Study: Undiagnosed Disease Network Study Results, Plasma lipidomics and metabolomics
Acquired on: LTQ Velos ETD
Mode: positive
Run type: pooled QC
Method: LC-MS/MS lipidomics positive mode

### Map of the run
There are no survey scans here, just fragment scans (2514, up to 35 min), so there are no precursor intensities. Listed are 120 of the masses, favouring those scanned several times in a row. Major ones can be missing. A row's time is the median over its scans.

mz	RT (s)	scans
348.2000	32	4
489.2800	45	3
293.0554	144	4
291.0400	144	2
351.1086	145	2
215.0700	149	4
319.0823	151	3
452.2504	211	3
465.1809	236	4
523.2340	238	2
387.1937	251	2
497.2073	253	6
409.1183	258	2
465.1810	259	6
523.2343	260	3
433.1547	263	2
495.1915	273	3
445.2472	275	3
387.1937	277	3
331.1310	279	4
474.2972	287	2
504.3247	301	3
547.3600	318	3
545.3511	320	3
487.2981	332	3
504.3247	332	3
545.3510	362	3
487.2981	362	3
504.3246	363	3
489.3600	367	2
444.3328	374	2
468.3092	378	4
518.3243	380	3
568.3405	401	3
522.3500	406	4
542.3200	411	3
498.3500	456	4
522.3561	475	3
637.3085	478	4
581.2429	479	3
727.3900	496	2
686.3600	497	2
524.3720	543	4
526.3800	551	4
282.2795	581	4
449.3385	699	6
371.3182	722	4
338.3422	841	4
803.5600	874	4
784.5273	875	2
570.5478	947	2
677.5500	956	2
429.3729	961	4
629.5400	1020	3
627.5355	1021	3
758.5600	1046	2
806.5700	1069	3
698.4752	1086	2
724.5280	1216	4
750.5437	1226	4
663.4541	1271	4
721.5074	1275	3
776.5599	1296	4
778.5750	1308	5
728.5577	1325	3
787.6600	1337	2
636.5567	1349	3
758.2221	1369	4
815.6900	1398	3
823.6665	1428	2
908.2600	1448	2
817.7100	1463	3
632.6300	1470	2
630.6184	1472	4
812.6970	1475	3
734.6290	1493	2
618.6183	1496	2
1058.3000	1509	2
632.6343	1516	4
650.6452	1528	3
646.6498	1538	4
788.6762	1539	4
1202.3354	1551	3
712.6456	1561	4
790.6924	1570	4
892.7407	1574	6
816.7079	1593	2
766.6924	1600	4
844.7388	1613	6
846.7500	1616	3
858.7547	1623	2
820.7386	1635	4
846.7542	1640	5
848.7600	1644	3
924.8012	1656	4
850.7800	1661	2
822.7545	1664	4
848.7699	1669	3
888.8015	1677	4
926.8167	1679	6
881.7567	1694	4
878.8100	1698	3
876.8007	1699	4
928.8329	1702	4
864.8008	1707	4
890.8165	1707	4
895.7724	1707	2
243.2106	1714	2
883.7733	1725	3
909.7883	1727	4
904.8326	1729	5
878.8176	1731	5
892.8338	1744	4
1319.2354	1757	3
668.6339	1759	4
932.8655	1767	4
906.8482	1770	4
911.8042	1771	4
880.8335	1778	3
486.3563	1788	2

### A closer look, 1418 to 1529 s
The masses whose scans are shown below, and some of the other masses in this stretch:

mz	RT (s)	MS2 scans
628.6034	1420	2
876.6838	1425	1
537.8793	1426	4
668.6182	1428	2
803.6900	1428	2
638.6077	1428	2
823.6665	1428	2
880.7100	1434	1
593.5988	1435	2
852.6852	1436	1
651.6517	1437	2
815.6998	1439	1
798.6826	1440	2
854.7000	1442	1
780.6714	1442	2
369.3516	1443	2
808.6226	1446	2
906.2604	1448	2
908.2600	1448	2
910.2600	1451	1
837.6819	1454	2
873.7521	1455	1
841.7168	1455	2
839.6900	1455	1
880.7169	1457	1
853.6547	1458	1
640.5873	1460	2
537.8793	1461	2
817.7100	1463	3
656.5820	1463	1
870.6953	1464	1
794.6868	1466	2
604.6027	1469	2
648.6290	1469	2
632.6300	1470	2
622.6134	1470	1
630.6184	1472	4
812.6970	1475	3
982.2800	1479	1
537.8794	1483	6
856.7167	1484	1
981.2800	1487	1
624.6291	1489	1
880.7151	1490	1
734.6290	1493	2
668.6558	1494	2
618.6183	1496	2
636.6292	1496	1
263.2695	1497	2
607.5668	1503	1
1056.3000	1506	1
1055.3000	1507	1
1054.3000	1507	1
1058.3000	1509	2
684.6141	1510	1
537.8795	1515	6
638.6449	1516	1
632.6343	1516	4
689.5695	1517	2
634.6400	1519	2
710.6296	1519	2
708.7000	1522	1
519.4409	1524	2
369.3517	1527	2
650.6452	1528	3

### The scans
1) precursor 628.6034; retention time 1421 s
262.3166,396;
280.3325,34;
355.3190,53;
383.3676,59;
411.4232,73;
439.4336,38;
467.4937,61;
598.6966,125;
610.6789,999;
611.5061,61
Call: Ion formula C42H78NO2+; adduct and structure open. This scan alone may not settle the call. Much of the strong signal is not assigned to this ion.

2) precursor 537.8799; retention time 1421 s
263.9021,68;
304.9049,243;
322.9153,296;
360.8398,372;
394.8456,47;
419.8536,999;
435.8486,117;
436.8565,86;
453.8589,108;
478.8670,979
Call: Reads as inorganic or metal-containing ion. Estimated probability 0.80.

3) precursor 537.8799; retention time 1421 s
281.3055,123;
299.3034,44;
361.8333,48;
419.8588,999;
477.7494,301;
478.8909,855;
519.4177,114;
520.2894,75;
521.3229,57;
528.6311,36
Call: Reads as inorganic or metal-containing ion. This scan alone may not settle the call. Estimated probability 0.78.

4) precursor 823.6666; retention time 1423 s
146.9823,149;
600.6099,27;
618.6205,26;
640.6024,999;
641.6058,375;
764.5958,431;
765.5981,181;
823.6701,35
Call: Likely formula C46H93N2O6P ([M+Na]+, ion C46H93N2NaO6P+). Estimated probability 0.89.
Assigned peaks:
  146.9823 C2H5NaO4P+
  764.5958 C43H84NNaO6P+ loss of C3H9N
  823.6701 C46H93N2NaO6P+ (precursor)

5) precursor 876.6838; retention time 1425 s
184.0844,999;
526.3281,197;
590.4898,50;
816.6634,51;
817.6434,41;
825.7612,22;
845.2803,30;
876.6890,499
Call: Ion formula probably C52H95NO7P+. This scan alone may not settle the call.

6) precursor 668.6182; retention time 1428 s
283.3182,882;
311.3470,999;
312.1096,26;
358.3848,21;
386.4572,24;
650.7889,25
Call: Ion formula C41H82NO5+; adduct and structure open. This scan alone may not settle the call. Much of the strong signal is not assigned to this ion.

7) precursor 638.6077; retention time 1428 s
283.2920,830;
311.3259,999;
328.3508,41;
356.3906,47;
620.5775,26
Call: Ion formula probably C40H80NO4+. This scan alone may not settle the call. Much of the strong signal is not assigned to this ion.

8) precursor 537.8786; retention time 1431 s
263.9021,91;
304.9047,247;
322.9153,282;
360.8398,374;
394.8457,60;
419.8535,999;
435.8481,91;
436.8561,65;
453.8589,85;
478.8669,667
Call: Reads as inorganic or metal-containing ion. Estimated probability 0.80.

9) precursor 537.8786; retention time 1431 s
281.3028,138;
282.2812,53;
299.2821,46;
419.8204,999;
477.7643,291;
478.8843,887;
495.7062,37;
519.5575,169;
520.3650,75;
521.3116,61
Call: Reads as inorganic or metal-containing ion. This scan alone may not settle the call. Estimated probability 0.78.

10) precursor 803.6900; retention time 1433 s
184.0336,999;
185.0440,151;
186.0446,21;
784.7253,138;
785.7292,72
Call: Ion formula probably C46H94N2O6P+. The selected precursor is its M+2 isotope peak.

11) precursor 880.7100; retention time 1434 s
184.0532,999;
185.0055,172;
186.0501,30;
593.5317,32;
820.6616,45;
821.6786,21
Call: Ion formula probably C52H97NO7P+. The selected precursor is its M+2 isotope peak. Estimated probability 0.51.

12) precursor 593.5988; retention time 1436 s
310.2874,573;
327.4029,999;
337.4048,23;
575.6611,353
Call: Ion formula probably C38H77N2O2+. This scan alone may not settle the call. Much of the strong signal is not assigned to this ion.

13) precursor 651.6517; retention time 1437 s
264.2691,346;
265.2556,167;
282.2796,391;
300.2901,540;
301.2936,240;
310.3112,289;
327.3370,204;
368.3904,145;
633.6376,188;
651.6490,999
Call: Reads as inorganic or metal-containing ion. This scan alone may not settle the call. Estimated probability 0.78.

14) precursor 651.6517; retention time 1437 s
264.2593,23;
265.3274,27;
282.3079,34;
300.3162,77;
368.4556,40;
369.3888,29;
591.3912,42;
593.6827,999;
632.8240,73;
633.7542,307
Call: Reads as inorganic or metal-containing ion. This scan alone may not settle the call. Estimated probability 0.78.

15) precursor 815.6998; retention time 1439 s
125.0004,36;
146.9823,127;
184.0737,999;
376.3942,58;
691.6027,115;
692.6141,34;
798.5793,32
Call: [M+H]+ of SM 42:1;O2, C47H95N2O6P. Estimated probability 0.94.
Assigned peaks:
  184.0737 C5H15NO4P+
  376.3942 C26H50N+
  691.6027 C40H84O6P+

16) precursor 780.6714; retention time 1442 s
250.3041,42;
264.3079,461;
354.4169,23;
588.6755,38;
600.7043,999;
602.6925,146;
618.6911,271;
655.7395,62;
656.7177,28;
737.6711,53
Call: Ion formula C47H90NO7+; adduct and structure open. This scan alone may not settle the call. Much of the strong signal is not assigned to this ion.

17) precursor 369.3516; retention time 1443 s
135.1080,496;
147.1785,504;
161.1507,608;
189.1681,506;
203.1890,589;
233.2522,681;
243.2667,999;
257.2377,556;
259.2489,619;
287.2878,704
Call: Ion formula probably C27H45+. This scan alone may not settle the call. Much of the strong signal is not assigned to this ion.

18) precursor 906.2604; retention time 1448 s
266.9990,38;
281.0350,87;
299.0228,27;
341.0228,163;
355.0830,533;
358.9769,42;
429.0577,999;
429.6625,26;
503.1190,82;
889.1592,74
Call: Reads as siloxane background ion. This scan alone may not settle the call. Estimated probability 0.93.

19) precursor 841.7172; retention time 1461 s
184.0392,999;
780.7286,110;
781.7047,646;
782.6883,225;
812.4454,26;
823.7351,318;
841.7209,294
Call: Ion formula probably C49H98N2O6P+. This scan alone may not settle the call.

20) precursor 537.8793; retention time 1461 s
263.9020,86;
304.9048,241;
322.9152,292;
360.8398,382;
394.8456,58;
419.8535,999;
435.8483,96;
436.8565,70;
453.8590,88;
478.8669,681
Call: Reads as inorganic or metal-containing ion. Estimated probability 0.80.

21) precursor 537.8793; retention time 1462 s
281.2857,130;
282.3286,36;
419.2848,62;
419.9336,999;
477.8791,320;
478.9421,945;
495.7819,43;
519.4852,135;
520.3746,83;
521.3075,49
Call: Reads as inorganic or metal-containing ion. Estimated probability 0.65.

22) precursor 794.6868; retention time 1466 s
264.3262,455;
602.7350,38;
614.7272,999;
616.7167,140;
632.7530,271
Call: Ion formula C48H92NO7+; adduct and structure open. This scan alone may not settle the call. Much of the strong signal is not assigned to this ion.

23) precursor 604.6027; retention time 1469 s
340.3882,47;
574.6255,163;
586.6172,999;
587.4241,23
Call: Ion formula C40H78NO2+; adduct and structure open. This scan alone may not settle the call. Much of the strong signal is not assigned to this ion.

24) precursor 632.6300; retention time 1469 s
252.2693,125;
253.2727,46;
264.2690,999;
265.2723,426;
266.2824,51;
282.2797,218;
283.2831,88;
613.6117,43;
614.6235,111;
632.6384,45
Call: Probably Cer 42:1;O2, C42H83NO3, as [M+H-H2O]+. Estimated probability 0.83.
Assigned peaks:
  252.2693 C17H34N+
  264.2690 C18H34N+
  282.2797 C18H36NO+
  614.6235 C42H80NO+ loss of H2O
  632.6384 C42H82NO2+ (precursor)

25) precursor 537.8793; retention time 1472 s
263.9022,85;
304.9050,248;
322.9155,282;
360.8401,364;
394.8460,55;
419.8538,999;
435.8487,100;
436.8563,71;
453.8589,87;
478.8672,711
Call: Reads as inorganic or metal-containing ion. Estimated probability 0.80.

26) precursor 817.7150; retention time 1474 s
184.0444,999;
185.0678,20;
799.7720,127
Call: Probably SM 42:0;O2, C47H97N2O6P, as [M+H]+. This scan alone may not settle the call. Estimated probability 0.87.

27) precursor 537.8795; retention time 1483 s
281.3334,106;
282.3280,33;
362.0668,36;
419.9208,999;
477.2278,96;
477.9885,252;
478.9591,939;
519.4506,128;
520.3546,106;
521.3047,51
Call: Reads as inorganic or metal-containing ion. This scan alone may not settle the call. Estimated probability 0.78.

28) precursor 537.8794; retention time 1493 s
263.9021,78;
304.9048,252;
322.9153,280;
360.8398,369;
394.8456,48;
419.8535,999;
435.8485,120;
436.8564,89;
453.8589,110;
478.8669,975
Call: Reads as inorganic or metal-containing ion. Estimated probability 0.80.

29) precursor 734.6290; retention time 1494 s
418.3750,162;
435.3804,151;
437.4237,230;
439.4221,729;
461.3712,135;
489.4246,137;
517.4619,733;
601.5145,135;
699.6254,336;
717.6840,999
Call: Ion formula probably C45H84NO6+.

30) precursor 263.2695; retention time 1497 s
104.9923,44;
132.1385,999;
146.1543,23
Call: Ion formula probably C14H35N2O2+. Estimated probability 0.74.
Assigned peaks:
  132.1385 C7H18NO+

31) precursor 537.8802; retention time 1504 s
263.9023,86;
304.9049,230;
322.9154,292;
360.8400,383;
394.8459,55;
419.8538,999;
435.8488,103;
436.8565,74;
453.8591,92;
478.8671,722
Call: Reads as inorganic or metal-containing ion. Estimated probability 0.80.

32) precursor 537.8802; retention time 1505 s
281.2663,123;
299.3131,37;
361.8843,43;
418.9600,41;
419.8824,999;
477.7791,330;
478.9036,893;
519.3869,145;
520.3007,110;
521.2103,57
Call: Reads as inorganic or metal-containing ion. Estimated probability 0.65.

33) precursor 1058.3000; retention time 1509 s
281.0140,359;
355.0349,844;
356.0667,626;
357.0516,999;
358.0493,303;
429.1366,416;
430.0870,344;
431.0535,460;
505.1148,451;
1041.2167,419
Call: Reads as siloxane background ion. This scan alone may not settle the call. Estimated probability 0.93.

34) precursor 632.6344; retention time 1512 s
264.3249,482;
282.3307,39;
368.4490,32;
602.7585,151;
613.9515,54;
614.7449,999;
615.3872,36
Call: Ion formula probably C42H82NO2+. This scan alone may not settle the call. Much of the strong signal is not assigned to this ion.

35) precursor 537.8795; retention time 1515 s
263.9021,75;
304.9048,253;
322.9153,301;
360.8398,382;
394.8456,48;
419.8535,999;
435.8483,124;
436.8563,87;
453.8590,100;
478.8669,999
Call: Reads as inorganic or metal-containing ion. Estimated probability 0.80.

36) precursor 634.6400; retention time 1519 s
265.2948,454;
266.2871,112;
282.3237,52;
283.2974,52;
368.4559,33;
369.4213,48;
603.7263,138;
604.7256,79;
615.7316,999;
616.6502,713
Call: Ion formula probably C42H82NO2+. The selected precursor is its M+2 isotope peak.

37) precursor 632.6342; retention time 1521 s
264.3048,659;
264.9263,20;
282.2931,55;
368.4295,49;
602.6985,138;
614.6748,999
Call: Reads as inorganic or metal-containing ion. Estimated probability 0.80.

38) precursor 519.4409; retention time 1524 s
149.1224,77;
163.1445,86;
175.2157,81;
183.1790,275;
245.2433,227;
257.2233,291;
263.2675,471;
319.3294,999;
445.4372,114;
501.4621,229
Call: Ion formula probably C33H59O4+. This scan alone may not settle the call.

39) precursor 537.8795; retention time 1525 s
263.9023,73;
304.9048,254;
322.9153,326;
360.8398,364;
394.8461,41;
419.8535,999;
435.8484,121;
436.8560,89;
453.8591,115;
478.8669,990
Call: Reads as inorganic or metal-containing ion. Estimated probability 0.80.

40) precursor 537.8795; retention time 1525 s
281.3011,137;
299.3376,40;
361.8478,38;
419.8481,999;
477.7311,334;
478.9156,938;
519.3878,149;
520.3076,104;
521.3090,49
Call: Reads as inorganic or metal-containing ion. This scan alone may not settle the call. Estimated probability 0.78.

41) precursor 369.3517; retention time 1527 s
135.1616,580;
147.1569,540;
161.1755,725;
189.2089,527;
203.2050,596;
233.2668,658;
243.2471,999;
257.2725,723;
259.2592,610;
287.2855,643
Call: Ion formula C27H45+; adduct and structure open. This scan alone may not settle the call. Much of the strong signal is not assigned to this ion.

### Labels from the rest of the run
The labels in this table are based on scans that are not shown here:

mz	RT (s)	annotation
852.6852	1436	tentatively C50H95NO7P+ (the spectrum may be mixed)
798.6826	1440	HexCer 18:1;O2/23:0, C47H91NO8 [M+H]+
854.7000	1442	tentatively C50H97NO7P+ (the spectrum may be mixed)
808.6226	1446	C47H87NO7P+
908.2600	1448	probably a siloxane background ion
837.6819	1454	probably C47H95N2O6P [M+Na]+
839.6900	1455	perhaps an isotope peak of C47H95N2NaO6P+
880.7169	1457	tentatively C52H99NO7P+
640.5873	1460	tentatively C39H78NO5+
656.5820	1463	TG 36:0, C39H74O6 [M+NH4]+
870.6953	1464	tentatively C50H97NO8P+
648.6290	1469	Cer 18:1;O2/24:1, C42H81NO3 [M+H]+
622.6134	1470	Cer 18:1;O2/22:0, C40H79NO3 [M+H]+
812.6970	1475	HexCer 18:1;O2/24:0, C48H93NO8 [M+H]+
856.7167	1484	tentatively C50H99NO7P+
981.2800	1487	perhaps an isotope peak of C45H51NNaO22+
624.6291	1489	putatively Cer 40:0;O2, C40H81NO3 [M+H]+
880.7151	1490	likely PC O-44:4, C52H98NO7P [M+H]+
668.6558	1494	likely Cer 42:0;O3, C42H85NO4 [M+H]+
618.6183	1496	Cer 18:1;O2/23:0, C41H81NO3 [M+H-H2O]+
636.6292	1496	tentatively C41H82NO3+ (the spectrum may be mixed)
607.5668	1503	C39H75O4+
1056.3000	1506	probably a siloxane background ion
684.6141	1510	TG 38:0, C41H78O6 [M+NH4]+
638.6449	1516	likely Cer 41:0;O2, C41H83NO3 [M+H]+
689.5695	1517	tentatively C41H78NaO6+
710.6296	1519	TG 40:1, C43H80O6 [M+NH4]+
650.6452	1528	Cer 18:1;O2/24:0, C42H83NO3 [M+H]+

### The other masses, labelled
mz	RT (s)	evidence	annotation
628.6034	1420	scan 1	probably C42H78NO2+ (the spectrum may be mixed)
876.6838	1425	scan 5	tentatively C52H95NO7P+
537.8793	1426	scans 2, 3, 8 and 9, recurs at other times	probably an inorganic or metal-containing ion (perhaps background, or a peak's tail)
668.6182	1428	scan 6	probably C41H82NO5+ (the spectrum may be mixed)
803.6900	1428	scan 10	perhaps an isotope peak of C46H94N2O6P+
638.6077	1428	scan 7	tentatively C40H80NO4+ (the spectrum may be mixed)
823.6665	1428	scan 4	probably C46H93N2O6P [M+Na]+
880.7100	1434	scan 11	perhaps an isotope peak of C52H97NO7P+
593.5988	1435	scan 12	tentatively C38H77N2O2+ (the spectrum may be mixed)
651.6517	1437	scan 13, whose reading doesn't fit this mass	not assigned
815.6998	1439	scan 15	SM 42:1;O2, C47H95N2O6P [M+H]+
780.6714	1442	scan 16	probably C47H90NO7+ (the spectrum may be mixed)
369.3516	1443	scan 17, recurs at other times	tentatively C27H45+ (the spectrum may be mixed) (perhaps background, or a peak's tail)
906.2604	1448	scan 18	probably a siloxane background ion
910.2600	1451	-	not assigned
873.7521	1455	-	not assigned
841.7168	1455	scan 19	tentatively C49H98N2O6P+
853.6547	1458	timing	probably [M+K]+ of the molecule that gives 837.6819 (C47H95N2O6P)
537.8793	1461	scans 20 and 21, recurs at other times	probably an inorganic or metal-containing ion (perhaps background, or a peak's tail)
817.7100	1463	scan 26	likely SM 42:0;O2, C47H97N2O6P [M+H]+
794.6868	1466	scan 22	probably C48H92NO7+ (the spectrum may be mixed)
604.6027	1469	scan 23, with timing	probably [M+H-H2O]+ of the molecule that gives 622.6134 (Cer 18:1;O2/22:0)
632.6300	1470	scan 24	likely Cer 42:1;O2, C42H83NO3 [M+H-H2O]+
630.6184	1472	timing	probably [M+H-H2O]+ of the molecule that gives 648.6290 (Cer 18:1;O2/24:1)
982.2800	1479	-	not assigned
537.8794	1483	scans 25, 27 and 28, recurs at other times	probably an inorganic or metal-containing ion (perhaps background, or a peak's tail)
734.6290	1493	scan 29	tentatively C45H84NO6+
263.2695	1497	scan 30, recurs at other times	tentatively C14H35N2O2+ (perhaps background, or a peak's tail)
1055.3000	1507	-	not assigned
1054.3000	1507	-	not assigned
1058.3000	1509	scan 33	probably a siloxane background ion
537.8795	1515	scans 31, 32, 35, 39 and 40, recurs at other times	probably an inorganic or metal-containing ion (perhaps background, or a peak's tail)
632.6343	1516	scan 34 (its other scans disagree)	tentatively C42H82NO2+ (the spectrum may be mixed)
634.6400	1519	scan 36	perhaps an isotope peak of C42H82NO2+
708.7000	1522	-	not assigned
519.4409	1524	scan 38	tentatively C33H59O4+
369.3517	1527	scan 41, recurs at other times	probably C27H45+ (the spectrum may be mixed) (perhaps background, or a peak's tail)

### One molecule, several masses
- At 1454 s, 2 masses probably come from one molecule, C47H95N2O6P: 837.6819 [M+Na]+ and 853.6547 [M+K]+.
- At 1469 s, 2 masses probably come from one molecule, Cer 18:1;O2/24:1 (C42H81NO3): 648.6290 [M+H]+ and 630.6184 [M+H-H2O]+.
- At 1470 s, 2 masses probably come from one molecule, Cer 18:1;O2/22:0 (C40H79NO3): 622.6134 [M+H]+ and 604.6027 [M+H-H2O]+.